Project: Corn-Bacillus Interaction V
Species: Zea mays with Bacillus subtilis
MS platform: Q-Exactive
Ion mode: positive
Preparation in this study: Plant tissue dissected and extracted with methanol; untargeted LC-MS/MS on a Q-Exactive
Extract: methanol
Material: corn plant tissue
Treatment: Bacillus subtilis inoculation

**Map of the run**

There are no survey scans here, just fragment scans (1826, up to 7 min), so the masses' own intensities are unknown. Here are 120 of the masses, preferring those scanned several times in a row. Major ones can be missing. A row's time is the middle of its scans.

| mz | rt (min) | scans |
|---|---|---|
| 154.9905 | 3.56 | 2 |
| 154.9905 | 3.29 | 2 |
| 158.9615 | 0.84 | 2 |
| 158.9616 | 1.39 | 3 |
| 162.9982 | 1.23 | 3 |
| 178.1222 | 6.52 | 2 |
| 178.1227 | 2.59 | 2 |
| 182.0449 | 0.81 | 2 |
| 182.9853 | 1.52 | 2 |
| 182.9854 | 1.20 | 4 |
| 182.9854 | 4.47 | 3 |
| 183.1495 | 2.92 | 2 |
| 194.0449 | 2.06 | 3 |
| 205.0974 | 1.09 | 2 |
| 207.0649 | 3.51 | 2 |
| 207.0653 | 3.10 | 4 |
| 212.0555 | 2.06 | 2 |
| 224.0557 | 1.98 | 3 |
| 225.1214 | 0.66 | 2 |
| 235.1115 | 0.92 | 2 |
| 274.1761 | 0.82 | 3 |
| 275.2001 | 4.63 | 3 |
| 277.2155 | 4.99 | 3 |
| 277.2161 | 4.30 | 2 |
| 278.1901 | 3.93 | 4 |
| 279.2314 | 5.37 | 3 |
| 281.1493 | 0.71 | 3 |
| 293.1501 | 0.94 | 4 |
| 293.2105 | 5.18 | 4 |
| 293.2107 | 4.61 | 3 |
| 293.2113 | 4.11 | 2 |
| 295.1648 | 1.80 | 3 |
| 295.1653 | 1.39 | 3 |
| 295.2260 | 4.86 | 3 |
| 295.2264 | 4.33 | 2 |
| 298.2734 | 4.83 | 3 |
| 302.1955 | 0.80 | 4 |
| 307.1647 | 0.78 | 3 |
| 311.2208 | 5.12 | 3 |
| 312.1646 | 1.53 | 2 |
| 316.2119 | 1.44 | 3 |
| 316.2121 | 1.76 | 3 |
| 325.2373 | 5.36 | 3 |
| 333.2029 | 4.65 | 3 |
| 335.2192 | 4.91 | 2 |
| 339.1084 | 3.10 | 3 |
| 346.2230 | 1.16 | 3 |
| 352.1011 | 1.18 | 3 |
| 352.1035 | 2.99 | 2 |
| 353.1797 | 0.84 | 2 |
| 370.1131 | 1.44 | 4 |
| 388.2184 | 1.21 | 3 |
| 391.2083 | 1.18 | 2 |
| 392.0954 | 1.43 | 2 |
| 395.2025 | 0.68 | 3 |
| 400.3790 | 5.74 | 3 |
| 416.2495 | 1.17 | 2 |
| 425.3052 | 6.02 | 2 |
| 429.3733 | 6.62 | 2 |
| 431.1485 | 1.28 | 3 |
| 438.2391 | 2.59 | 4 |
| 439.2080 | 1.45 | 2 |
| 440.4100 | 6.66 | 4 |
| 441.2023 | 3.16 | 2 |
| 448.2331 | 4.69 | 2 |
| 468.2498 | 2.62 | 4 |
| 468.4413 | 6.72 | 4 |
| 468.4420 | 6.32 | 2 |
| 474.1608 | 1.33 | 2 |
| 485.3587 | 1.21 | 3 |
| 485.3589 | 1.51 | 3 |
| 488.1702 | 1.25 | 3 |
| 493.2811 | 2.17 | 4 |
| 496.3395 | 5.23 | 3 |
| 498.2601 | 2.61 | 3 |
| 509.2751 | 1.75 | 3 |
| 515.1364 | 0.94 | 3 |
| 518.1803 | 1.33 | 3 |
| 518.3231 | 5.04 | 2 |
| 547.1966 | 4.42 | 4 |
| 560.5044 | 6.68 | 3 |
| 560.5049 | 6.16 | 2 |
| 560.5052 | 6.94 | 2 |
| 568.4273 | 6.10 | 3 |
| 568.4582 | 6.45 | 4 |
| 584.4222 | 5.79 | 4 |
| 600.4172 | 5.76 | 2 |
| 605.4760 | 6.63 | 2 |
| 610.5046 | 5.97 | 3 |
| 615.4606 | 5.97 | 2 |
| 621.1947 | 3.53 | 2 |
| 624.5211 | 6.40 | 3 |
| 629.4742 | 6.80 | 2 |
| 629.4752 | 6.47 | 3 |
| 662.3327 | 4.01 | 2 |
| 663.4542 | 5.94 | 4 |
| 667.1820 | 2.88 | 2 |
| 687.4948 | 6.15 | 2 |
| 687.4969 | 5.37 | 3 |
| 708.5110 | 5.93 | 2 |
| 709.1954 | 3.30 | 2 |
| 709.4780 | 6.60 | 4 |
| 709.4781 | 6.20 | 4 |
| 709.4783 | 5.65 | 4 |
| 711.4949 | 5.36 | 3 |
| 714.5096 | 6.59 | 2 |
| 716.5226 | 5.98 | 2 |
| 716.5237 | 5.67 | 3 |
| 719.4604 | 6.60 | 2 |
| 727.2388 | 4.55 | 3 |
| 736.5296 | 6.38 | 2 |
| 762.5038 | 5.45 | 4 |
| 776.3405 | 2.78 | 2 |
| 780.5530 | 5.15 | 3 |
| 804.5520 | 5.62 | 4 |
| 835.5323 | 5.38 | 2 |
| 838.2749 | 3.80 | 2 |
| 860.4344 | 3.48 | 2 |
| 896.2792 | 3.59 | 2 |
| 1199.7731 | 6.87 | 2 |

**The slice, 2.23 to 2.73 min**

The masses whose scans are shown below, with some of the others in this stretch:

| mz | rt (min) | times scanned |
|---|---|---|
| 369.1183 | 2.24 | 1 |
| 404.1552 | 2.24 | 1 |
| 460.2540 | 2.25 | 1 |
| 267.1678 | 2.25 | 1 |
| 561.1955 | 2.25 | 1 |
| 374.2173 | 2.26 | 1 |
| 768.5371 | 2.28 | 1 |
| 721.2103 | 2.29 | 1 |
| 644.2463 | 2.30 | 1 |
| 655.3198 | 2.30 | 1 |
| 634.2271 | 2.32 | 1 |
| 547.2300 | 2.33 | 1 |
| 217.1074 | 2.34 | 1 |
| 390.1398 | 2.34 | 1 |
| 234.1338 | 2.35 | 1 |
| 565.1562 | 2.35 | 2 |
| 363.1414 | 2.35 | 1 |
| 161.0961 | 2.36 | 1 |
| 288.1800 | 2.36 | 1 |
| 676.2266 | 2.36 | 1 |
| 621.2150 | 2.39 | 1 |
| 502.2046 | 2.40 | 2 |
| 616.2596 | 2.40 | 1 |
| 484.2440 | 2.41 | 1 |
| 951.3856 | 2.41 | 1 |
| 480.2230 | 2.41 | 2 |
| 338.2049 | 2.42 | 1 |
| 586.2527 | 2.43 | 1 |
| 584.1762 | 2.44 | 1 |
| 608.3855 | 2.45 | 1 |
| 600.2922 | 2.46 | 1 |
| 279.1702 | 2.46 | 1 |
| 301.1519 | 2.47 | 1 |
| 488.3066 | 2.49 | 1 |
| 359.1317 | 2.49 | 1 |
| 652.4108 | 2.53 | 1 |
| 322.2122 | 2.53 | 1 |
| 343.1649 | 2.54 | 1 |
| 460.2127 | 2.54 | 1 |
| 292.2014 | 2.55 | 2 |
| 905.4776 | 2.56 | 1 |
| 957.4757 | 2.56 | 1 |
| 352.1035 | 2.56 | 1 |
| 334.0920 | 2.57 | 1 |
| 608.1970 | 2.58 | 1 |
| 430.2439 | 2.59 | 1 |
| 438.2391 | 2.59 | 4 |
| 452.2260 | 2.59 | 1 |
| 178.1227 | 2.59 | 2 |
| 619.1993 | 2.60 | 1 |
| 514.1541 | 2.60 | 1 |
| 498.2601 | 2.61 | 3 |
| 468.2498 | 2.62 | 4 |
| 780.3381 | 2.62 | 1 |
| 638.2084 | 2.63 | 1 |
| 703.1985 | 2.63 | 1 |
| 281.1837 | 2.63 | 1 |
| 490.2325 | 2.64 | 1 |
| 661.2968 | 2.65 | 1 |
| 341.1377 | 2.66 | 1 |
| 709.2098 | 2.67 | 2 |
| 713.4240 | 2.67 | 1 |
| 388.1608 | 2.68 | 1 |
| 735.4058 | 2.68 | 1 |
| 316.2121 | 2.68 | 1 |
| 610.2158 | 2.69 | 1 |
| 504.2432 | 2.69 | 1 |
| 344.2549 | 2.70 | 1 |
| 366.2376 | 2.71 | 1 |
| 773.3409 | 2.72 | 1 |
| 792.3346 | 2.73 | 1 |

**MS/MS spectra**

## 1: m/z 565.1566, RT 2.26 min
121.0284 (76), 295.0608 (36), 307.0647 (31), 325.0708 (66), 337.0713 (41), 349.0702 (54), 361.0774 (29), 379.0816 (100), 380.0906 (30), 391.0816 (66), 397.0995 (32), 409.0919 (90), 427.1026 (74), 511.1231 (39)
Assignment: Neutral losses: 3 H2O to 511.1231.

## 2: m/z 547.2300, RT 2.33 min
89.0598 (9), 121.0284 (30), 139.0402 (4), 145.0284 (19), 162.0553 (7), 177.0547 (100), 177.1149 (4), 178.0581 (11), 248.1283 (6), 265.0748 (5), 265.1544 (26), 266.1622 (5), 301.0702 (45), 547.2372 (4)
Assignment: Likely formula C27H34N2O10 ([M+H]+, ion C27H35N2O10+).
Candidates for C27H34N2O10 [M+H]+, with the chance of each: COc1cc(C=CC(=O)NCCCCN)ccc1OC1OC(COC(=O)c2ccc(O)cc2)C(O)C(O)C1O (in silico), p=0.20; none of these, p=0.80
Peak assignments: 301.0702 C16H13O6+; 265.1544 C14H21N2O3+; 248.1283 C14H18NO3+; 177.0547 C10H9O3+; 162.0553 C9H8NO2+; 145.0284 C9H5O2+; 121.0284 C7H5O2+; 89.0598 C4H9O2+

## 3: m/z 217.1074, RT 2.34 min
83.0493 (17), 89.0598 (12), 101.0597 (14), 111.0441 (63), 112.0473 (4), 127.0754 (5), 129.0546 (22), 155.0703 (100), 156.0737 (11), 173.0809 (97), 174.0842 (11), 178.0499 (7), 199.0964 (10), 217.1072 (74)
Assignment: Tentatively Lactone G (AA-DEG), O=C1CCCCC(=O)OCCOCCO1 (C10H16O5, [M+H]+).
Candidates for C10H16O5 [M+H]+, with the chance of each: Lactone G (AA-DEG), O=C1CCCCC(=O)OCCOCCO1, p=0.63; none of these, p=0.37
Peak assignments: 217.1072 C10H17O5+ (precursor); 199.0964 C10H15O4+ (loss of H2O); 173.0809 C8H13O4+ (loss of C2H4O); 155.0703 C8H11O3+ (loss of C2H6O2); 129.0546 C6H9O3+ (loss of C4H8O2); 127.0754 C7H11O2+ (loss of C3H6O3); 111.0441 C6H7O2+; 101.0597 C5H9O2+; 89.0598 C4H9O2+; 83.0493 C5H7O+

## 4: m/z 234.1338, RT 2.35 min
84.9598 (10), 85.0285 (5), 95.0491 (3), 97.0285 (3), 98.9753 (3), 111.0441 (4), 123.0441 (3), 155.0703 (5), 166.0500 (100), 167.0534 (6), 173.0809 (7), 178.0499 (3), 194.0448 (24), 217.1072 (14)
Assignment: Comes out with scan 3, and the two masses fit one molecule, C10H16O5, as [M+H]+ there and [M+NH4]+ here. So this ion is probably C10H20NO5+.

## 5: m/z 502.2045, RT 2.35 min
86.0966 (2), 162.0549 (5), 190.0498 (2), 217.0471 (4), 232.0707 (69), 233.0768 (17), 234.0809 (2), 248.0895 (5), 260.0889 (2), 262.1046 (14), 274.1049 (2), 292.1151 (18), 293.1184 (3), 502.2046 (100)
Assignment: Likely formula C24H33NO9 ([M+Na]+, ion C24H33NNaO9+).
Candidates for C24H33NO9 [M+Na]+, with the chance of each: COc1cc(C(NCCO)C(CO)Oc2c(OC)cc(C=CCO)cc2OC)cc(OC)c1O (in silico), p=0.20; none of these, p=0.80
Peak assignments: 502.2046 C24H33NNaO9+ (precursor); 292.1151 C13H19NNaO5+; 262.1046 C12H17NNaO4+; 248.0895 C11H15NNaO4+; 232.0707 C11H13NaO4+•; 217.0471 C10H10NaO4+; 162.0549 C9H8NO2+

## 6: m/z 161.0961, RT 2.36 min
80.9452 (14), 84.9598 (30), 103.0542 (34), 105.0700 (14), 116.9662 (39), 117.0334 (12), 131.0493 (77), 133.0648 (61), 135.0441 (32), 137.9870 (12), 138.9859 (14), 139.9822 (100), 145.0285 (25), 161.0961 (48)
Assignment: Ion formula probably C11H13O+. Much of the strong signal is not assigned to this ion.

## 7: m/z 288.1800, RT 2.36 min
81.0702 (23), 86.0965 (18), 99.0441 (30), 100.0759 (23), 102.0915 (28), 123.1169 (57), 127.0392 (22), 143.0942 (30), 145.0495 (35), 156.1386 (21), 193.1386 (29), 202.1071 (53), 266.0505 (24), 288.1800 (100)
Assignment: Ion formula probably C14H26NO5+.
Peak assignments: 288.1800 C14H26NO5+ (precursor); 202.1071 C9H16NO4+ (loss of C5H10O); 156.1386 C9H18NO+; 145.0495 C6H9O4+; 127.0392 C6H7O3+; 123.1169 C9H15+; 102.0915 C5H12NO+; 100.0759 C5H10NO+; 99.0441 C5H7O2+; 86.0965 C5H12N+; 81.0702 C6H9+

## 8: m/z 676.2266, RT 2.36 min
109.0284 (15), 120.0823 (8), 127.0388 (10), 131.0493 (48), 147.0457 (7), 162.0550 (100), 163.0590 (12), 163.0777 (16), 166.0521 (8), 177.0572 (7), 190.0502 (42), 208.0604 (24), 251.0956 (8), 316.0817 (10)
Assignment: Unassigned.

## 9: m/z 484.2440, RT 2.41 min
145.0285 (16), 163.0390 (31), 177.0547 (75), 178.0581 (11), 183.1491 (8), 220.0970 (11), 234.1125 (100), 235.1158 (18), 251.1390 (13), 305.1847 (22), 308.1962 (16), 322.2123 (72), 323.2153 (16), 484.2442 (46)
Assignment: Ion formula C26H34N3O6+; adduct and structure open.
Peak assignments: 484.2442 C26H34N3O6+ (precursor); 322.2123 C17H28N3O3+; 308.1962 C16H26N3O3+; 305.1847 C17H25N2O3+; 251.1390 C13H19N2O3+; 234.1125 C13H16NO3+; 220.0970 C12H14NO3+; 183.1491 C10H19N2O+; 177.0547 C10H9O3+; 163.0390 C9H7O3+; 145.0285 C9H5O2+

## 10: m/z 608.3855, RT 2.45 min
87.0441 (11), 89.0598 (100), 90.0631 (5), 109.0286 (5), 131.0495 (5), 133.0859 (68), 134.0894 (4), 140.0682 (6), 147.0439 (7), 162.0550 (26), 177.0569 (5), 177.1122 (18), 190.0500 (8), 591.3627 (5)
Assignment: Ion formula C26H58NO14+; adduct and structure open. Class: Organooxygen compounds.
Peak assignments: 190.0500 C10H8NO3+; 177.1122 C8H17O4+; 162.0550 C9H8NO2+; 147.0439 C9H7O2+; 133.0859 C6H13O3+; 131.0495 C9H7O+; 109.0286 C6H5O2+; 89.0598 C4H9O2+; 87.0441 C4H7O2+

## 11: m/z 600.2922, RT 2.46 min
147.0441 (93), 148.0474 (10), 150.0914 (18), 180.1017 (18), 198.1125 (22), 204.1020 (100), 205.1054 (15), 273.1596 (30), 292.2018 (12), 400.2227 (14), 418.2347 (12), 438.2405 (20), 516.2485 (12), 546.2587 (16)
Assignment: Likely formula C31H41N3O9 ([M+H]+, ion C31H42N3O9+).
Candidates for C31H41N3O9 [M+H]+, with the chance of each: O=C(C=Cc1ccc(O)cc1)NCCCN(CCCCNCC(=O)C(O)C(O)C(O)CO)C(=O)C=Cc1ccc(O)cc1 (in silico), p=0.14; none of these, p=0.86
Peak assignments: 546.2587 C31H36N3O6+ (loss of 3 H2O); 516.2485 C30H34N3O5+; 418.2347 C22H32N3O5+; 400.2227 C22H30N3O4+; 292.2018 C16H26N3O2+; 273.1596 C16H21N2O2+; 204.1020 C12H14NO2+; 198.1125 C10H16NO3+; 180.1017 C10H14NO2+; 150.0914 C9H12NO+; 147.0441 C9H7O2+

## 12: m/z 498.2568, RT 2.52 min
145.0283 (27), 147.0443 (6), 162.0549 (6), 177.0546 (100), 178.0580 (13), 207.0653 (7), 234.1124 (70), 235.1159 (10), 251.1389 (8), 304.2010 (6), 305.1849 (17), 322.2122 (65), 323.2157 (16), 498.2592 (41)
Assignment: Likely formula C27H35N3O6 ([M+H]+, ion C27H36N3O6+).
Candidates for C27H35N3O6 [M+H]+, with the chance of each: Di-feruloyl-spermidine, COc1cc(C=CC(=O)NCCCCNCCCNC(=O)C=Cc2ccc(O)c(OC)c2)ccc1O, p=0.12; COc1cc(C=CC(=O)NCCCN(CCCCN)C(=O)C=Cc2ccc(O)c(OC)c2)ccc1O, p=0.08; none of these, p=0.80
Peak assignments: 498.2592 C27H36N3O6+ (precursor); 322.2122 C17H28N3O3+; 305.1849 C17H25N2O3+; 304.2010 C17H26N3O2+; 251.1389 C13H19N2O3+; 234.1124 C13H16NO3+; 207.0653 C11H11O4+; 177.0546 C10H9O3+; 162.0549 C9H8NO2+; 147.0443 C9H7O2+; 145.0283 C9H5O2+

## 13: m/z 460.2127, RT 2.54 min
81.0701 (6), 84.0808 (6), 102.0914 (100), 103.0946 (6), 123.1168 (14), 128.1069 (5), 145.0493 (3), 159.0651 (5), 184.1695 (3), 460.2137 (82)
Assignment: Formula candidates: C28H30NO5+, score 0.59. The first would be C28H29NO5 as [M+H]+. If C28H30NO5+: fragment formulas: 159.0651 C7H11O4+, 128.1069 C7H14NO+, 123.1168 C9H15+, 102.0914 C5H12NO+, 84.0808 C5H10N+, 81.0701 C6H9+.

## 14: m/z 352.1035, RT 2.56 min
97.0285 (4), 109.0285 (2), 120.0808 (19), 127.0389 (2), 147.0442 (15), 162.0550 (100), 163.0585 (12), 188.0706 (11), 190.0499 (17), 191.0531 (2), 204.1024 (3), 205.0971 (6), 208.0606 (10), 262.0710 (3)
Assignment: Ion formula C16H18NO8+; adduct and structure open. A better scan would help confirm this.
Peak assignments: 208.0606 C10H10NO4+; 190.0499 C10H8NO3+; 188.0706 C11H10NO2+; 162.0550 C9H8NO2+; 147.0442 C9H7O2+; 120.0808 C8H10N+

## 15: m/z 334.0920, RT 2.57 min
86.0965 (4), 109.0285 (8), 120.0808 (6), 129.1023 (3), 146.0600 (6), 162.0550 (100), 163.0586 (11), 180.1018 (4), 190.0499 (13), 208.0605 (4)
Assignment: Ion formula probably C16H16NO7+.
Peak assignments: 208.0605 C10H10NO4+; 190.0499 C10H8NO3+; 162.0550 C9H8NO2+; 146.0600 C9H8NO+; 120.0808 C8H10N+; 109.0285 C6H5O2+

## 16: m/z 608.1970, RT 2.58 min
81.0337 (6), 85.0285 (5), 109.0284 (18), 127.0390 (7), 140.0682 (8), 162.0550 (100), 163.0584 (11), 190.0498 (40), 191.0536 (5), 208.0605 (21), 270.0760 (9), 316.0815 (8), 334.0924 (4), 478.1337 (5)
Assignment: Ion formula probably C28H34NO14+. A better scan would help confirm this.
Peak assignments: 478.1337 C22H24NO11+; 334.0924 C16H16NO7+; 316.0815 C16H14NO6+; 270.0760 C15H12NO4+; 208.0605 C10H10NO4+; 190.0498 C10H8NO3+; 162.0550 C9H8NO2+; 127.0390 C6H7O3+; 109.0284 C6H5O2+; 85.0285 C4H5O2+; 81.0337 C5H5O+

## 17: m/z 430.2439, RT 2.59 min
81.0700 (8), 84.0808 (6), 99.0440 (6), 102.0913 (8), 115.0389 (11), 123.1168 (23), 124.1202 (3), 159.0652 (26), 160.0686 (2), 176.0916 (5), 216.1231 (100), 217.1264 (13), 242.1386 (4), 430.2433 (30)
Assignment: Likely COC(=O)CCC(=O)OCCN1C(C)(C)CC(OC(=O)CCC(=O)OC)CC1(C)C (C21H35NO8, [M+H]+). Class: Carboxylic acids and derivatives.
Candidates for C21H35NO8 [M+H]+, with the chance of each: COC(=O)CCC(=O)OCCN1C(C)(C)CC(OC(=O)CCC(=O)OC)CC1(C)C, p=0.78; none of these, p=0.22
Peak assignments: 430.2433 C21H36NO8+ (precursor); 242.1386 C12H20NO4+; 216.1231 C10H18NO4+; 176.0916 C7H14NO4+; 159.0652 C7H11O4+; 123.1168 C9H15+; 115.0389 C5H7O3+; 102.0913 C5H12NO+; 99.0440 C5H7O2+; 84.0808 C5H10N+ tetrahydropyridinium (piperidine type); 81.0700 C6H9+

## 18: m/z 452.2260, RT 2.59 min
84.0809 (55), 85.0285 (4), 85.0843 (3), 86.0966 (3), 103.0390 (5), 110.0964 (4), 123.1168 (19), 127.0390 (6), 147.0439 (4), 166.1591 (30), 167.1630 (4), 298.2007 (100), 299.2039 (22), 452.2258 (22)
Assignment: Comes out with scan 17, and together they fit one molecule, C21H35NO8, as [M+H]+ there and [M+Na]+ here. Tentatively COC(=O)CCC(=O)OCCN1C(C)(C)CC(OC(=O)CCC(=O)OC)CC1(C)C (C21H35NO8, [M+Na]+).
Candidates for C21H35NO8 [M+Na]+, with the chance of each: COC(=O)CCC(=O)OCCN1C(C)(C)CC(OC(=O)CCC(=O)OC)CC1(C)C, p=0.52; none of these, p=0.48
Peak assignments: 452.2258 C21H35NNaO8+ (precursor); 166.1591 C11H20N+; 127.0390 C6H7O3+; 123.1168 C9H15+; 103.0390 C4H7O3+; 85.0285 C4H5O2+; 84.0809 C5H10N+

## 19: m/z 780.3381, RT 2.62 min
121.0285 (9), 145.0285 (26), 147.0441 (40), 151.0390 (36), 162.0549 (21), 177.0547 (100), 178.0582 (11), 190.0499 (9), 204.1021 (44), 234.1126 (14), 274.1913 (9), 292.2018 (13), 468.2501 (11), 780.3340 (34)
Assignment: Ion formula probably C40H50N3O13+.
Peak assignments: 780.3340 C40H50N3O13+ (precursor); 468.2501 C26H34N3O5+; 292.2018 C16H26N3O2+; 274.1913 C16H24N3O+; 234.1126 C13H16NO3+; 204.1021 C12H14NO2+; 190.0499 C10H8NO3+; 177.0547 C10H9O3+; 162.0549 C9H8NO2+; 151.0390 C8H7O3+; 147.0441 C9H7O2+; 145.0285 C9H5O2+; 121.0285 C7H5O2+

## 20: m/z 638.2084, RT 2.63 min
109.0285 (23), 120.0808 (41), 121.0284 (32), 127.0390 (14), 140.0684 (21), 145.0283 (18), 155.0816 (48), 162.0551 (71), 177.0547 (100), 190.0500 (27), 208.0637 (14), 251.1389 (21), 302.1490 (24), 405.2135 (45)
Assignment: Ion formula probably C29H36NO15+.
Peak assignments: 190.0500 C10H8NO3+; 177.0547 C10H9O3+; 162.0551 C9H8NO2+; 145.0283 C9H5O2+; 127.0390 C6H7O3+; 121.0284 C7H5O2+; 109.0285 C6H5O2+

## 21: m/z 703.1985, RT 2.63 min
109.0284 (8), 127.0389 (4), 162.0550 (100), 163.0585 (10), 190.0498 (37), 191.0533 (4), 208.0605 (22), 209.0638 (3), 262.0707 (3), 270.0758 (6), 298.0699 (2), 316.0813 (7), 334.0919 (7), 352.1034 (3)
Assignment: Formula candidates: C29H39N2O16S+, score 0.08.

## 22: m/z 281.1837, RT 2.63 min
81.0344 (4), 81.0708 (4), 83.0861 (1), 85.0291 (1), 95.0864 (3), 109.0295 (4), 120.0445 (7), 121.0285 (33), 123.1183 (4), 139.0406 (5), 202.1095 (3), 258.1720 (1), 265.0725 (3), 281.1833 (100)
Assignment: Likely Leu-leu-ome, COC(=O)C(CC(C)C)NC(=O)C(N)CC(C)C or a close isomer (C13H26N2O3, [M+Na]+). Class: Carboxylic acids and derivatives. This ion alone may not settle the call.
Peak assignments: 281.1833 C13H26N2NaO3+ (precursor); 121.0285 C7H5O2+; 120.0445 C7H6NO+; 109.0295 C6H5O2+; 95.0864 C7H11+; 85.0291 C4H5O2+; 83.0861 C6H11+; 81.0708 C6H9+; 81.0344 C5H5O+

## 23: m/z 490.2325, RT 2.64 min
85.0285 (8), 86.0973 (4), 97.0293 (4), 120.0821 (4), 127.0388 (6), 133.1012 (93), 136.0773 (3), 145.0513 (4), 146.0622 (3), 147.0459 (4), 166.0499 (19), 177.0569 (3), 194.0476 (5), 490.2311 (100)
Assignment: Likely formula C26H33N3O5 ([M+Na]+, ion C26H33N3NaO5+). A better scan would help confirm this.
Candidates for C26H33N3O5 [M+Na]+, with the chance of each: COc1cc(C=CC(=O)N(CCCCN)CCCNC(=O)C=Cc2ccc(O)cc2)ccc1O, p=0.06; COc1cc(C=CC(=O)N(CCCN)CCCCNC(=O)C=Cc2ccc(O)cc2)ccc1O, p=0.04; COc1cc(C=CC(=O)N(CCCCNCCCN)C(=O)C=Cc2ccc(O)cc2)ccc1O (in silico), p=0.03; COc1cc(C=CC(=O)NCCCCN(CCCN)C(=O)C=Cc2ccc(O)cc2)ccc1O, p=0.03; COc1cc(C=CC(=O)NCCCN(CCCCN)C(=O)C=Cc2ccc(O)cc2)ccc1O, p=0.03; none of these, p=0.81
Peak assignments: 490.2311 C26H33N3NaO5+ (precursor); 166.0499 C8H8NO3+; 133.1012 C10H13+; 127.0388 C6H7O3+; 97.0293 C5H5O2+; 86.0973 C5H12N+; 85.0285 C4H5O2+

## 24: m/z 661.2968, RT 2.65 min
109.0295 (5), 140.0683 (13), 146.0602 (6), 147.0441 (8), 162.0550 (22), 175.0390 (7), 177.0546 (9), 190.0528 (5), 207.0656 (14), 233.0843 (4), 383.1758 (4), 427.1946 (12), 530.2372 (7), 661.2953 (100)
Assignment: Likely formula C32H42N6O8 ([M+Na]+, ion C32H42N6NaO8+). Class: Polypeptides. This ion alone may not settle the call.
Peak assignments: 661.2953 C32H42N6NaO8+ (precursor); 383.1758 C25H23N2O2+; 177.0546 C10H9O3+; 175.0390 C10H7O3+; 162.0550 C9H8NO2+; 147.0441 C9H7O2+; 146.0602 C9H8NO+; 140.0683 C5H11NNaO2+

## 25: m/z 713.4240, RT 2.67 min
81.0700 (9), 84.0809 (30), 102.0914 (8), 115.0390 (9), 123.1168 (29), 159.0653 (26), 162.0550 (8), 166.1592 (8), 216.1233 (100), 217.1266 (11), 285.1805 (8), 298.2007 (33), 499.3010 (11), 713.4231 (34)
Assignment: Ion formula probably C36H61N2O12+.
Peak assignments: 713.4231 C36H61N2O12+ (precursor); 499.3010 C25H43N2O8+; 298.2007 C16H28NO4+; 285.1805 C14H25N2O4+; 216.1233 C10H18NO4+; 166.1592 C11H20N+; 162.0550 C9H8NO2+; 159.0653 C7H11O4+; 123.1168 C9H15+; 115.0390 C5H7O3+; 102.0914 C5H12NO+; 84.0809 C5H10N+; 81.0700 C6H9+

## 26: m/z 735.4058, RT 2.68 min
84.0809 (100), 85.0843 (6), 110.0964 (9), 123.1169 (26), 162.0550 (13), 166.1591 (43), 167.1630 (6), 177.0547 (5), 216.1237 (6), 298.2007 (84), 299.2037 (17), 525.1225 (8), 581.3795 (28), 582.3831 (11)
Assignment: Fragments with one fitting formula: 166.1591 C11H20N+, 123.1169 C9H15+, 110.0964 C7H12N+, 84.0809 C5H10N+. Commonly read as 84.0809 (lysine or pipecolate immonium), though other structures fit.

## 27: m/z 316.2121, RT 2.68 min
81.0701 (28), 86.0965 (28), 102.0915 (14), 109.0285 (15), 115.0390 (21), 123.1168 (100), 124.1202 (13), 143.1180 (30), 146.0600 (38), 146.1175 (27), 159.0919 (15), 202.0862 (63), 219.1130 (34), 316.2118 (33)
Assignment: Ion formula probably C16H30NO5+.
Peak assignments: 316.2118 C16H30NO5+ (precursor); 146.1175 C7H16NO2+; 146.0600 C9H8NO+; 123.1168 C9H15+; 115.0390 C5H7O3+; 109.0285 C6H5O2+; 102.0915 C5H12NO+; 86.0965 C5H12N+; 81.0701 C6H9+

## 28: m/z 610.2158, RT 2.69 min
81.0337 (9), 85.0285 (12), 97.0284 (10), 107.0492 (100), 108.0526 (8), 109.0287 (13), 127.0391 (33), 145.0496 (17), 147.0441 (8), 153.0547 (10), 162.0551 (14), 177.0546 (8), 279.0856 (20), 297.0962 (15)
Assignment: Ion formula probably C28H36NO14+.
Peak assignments: 297.0962 C14H17O7+; 279.0856 C14H15O6+; 177.0546 C10H9O3+; 162.0551 C9H8NO2+; 153.0547 C8H9O3+; 147.0441 C9H7O2+; 145.0496 C6H9O4+; 127.0391 C6H7O3+; 109.0287 C6H5O2+; 107.0492 C7H7O+; 97.0284 C5H5O2+; 85.0285 C4H5O2+; 81.0337 C5H5O+

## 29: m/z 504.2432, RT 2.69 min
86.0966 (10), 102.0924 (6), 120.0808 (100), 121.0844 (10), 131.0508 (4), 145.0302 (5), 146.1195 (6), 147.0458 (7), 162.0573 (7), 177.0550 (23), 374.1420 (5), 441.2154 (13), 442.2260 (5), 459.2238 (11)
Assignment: Neutral losses: CH3NO to 459.2238. Fragments with one fitting formula: 120.0808 C8H10N+, 86.0966 C5H12N+. Commonly read as 120.0808 (phenylalanine immonium), though other structures fit.

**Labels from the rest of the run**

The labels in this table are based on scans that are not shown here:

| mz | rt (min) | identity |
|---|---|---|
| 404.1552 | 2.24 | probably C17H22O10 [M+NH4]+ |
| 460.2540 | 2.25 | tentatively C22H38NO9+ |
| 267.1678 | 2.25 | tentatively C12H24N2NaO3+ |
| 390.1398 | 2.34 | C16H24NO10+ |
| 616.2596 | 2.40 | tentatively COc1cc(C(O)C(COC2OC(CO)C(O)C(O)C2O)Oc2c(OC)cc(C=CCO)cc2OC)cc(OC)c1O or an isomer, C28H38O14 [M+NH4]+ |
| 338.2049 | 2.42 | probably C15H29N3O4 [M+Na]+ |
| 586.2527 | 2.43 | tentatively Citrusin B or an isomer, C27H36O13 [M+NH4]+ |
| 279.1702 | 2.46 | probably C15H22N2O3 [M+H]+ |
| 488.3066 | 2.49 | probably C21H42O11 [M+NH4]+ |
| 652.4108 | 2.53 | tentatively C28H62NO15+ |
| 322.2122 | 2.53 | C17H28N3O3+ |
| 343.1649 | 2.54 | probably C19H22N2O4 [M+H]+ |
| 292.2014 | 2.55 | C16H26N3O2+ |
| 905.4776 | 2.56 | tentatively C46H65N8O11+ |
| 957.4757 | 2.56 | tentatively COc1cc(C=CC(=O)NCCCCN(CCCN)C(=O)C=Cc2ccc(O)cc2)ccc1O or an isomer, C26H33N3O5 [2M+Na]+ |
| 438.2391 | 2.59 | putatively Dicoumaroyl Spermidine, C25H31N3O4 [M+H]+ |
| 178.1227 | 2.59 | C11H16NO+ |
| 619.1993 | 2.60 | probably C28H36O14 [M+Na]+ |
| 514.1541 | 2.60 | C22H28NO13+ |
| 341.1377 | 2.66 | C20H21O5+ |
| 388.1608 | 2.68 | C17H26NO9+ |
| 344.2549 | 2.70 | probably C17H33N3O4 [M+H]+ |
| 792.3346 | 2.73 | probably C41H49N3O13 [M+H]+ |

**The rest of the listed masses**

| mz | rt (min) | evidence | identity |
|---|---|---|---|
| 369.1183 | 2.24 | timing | probably [M+H-H2O]+ of the molecule that gives 404.1552 (C17H22O10) |
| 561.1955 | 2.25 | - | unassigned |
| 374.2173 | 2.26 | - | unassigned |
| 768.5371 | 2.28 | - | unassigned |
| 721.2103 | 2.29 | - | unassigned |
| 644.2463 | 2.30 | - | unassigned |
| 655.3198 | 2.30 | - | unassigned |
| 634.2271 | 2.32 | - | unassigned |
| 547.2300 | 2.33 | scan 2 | probably C27H34N2O10 [M+H]+ |
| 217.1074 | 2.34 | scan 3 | tentatively Lactone G (AA-DEG), C10H16O5 [M+H]+, usually a lab contaminant |
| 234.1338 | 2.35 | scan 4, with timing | probably [M+NH4]+ of the molecule that gives 217.1074 (tentatively Lactone G (AA-DEG)), usually a lab contaminant |
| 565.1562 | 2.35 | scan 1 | unassigned |
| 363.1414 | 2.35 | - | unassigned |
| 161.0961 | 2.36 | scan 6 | tentatively C11H13O+ (the spectrum may be mixed) |
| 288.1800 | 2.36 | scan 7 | tentatively C14H26NO5+ |
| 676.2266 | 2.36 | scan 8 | unassigned |
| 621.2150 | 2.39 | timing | probably [M+Na]+ of the molecule that gives 616.2596 (C28H38O14) |
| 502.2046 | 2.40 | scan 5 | probably C24H33NO9 [M+Na]+ |
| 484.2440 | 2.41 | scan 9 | C26H34N3O6+ |
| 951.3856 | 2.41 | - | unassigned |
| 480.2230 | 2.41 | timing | probably [M+H]+ of the molecule that gives 502.2046 (C24H33NO9) |
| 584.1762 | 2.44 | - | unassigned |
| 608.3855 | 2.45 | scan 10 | C26H58NO14+ |
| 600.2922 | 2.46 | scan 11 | probably C31H41N3O9 [M+H]+ |
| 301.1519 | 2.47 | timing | probably [M+Na]+ of the molecule that gives 279.1702 (C15H22N2O3) |
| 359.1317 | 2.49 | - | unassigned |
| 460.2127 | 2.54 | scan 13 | unassigned |
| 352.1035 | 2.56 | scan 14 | probably C16H18NO8+ |
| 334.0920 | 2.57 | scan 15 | tentatively C16H16NO7+ |
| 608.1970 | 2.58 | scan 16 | tentatively C28H34NO14+ |
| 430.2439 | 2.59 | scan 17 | likely COC(=O)CCC(=O)OCCN1C(C)(C)CC(OC(=O)CCC(=O)OC)CC1(C)C, C21H35NO8 [M+H]+, usually a lab contaminant |
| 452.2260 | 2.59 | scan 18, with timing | probably [M+Na]+ of the molecule that gives 430.2439 (C21H35NO8), usually a lab contaminant |
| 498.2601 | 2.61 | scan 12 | probably C27H35N3O6 [M+H]+ |
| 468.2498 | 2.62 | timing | probably [M+H]+ of the molecule that gives 957.4757 (C26H33N3O5) |
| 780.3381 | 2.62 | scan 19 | tentatively C40H50N3O13+ |
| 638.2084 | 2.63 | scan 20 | tentatively C29H36NO15+ |
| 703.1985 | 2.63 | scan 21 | unassigned |
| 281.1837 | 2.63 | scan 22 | likely Leu-leu-ome or an isomer, C13H26N2O3 [M+Na]+ |
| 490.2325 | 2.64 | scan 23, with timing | probably [M+Na]+ of the molecule that gives 957.4757 (C26H33N3O5) |
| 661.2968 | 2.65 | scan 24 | probably C32H42N6O8 [M+Na]+ |
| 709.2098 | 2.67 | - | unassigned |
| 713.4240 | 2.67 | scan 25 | tentatively C36H61N2O12+ |
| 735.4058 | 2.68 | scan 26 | unassigned |
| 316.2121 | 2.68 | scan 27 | tentatively C16H30NO5+ |
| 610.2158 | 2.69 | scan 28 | tentatively C28H36NO14+ |
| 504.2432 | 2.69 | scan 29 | unassigned |
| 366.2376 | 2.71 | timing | probably [M+Na]+ of the molecule that gives 344.2549 (C17H33N3O4) |
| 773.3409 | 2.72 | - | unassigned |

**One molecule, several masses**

- At 2.24 min, 2 masses probably come from one molecule, C17H22O10: 404.1552 [M+NH4]+ and 369.1183 [M+H-H2O]+.
- At 2.34 min, 2 masses probably come from one molecule, tentatively Lactone G (AA-DEG) (C10H16O5), usually a lab contaminant: 217.1074 [M+H]+ and 234.1338 [M+NH4]+.
- At 2.40 min, 2 masses probably come from one molecule, C24H33NO9: 502.2046 [M+Na]+ and 480.2230 [M+H]+.
- At 2.40 min, 2 masses probably come from one molecule, tentatively COc1cc(C(O)C(COC2OC(CO)C(O)C(O)C2O)Oc2c(OC)cc(C=CCO)cc2OC)cc(OC)c1O or an isomer (C28H38O14): 616.2596 [M+NH4]+ and 621.2150 [M+Na]+.
- At 2.46 min, 2 masses probably come from one molecule, C15H22N2O3: 279.1702 [M+H]+ and 301.1519 [M+Na]+.
- At 2.56 min, 3 masses probably come from one molecule, tentatively COc1cc(C=CC(=O)NCCCCN(CCCN)C(=O)C=Cc2ccc(O)cc2)ccc1O or an isomer (C26H33N3O5): 957.4757 [2M+Na]+, 468.2498 [M+H]+ and 490.2325 [M+Na]+.
- At 2.59 min, 2 masses probably come from one molecule, likely COC(=O)CCC(=O)OCCN1C(C)(C)CC(OC(=O)CCC(=O)OC)CC1(C)C (C21H35NO8), usually a lab contaminant: 430.2439 [M+H]+ and 452.2260 [M+Na]+.
- At 2.70 min, 2 masses probably come from one molecule, C17H33N3O4: 344.2549 [M+H]+ and 366.2376 [M+Na]+.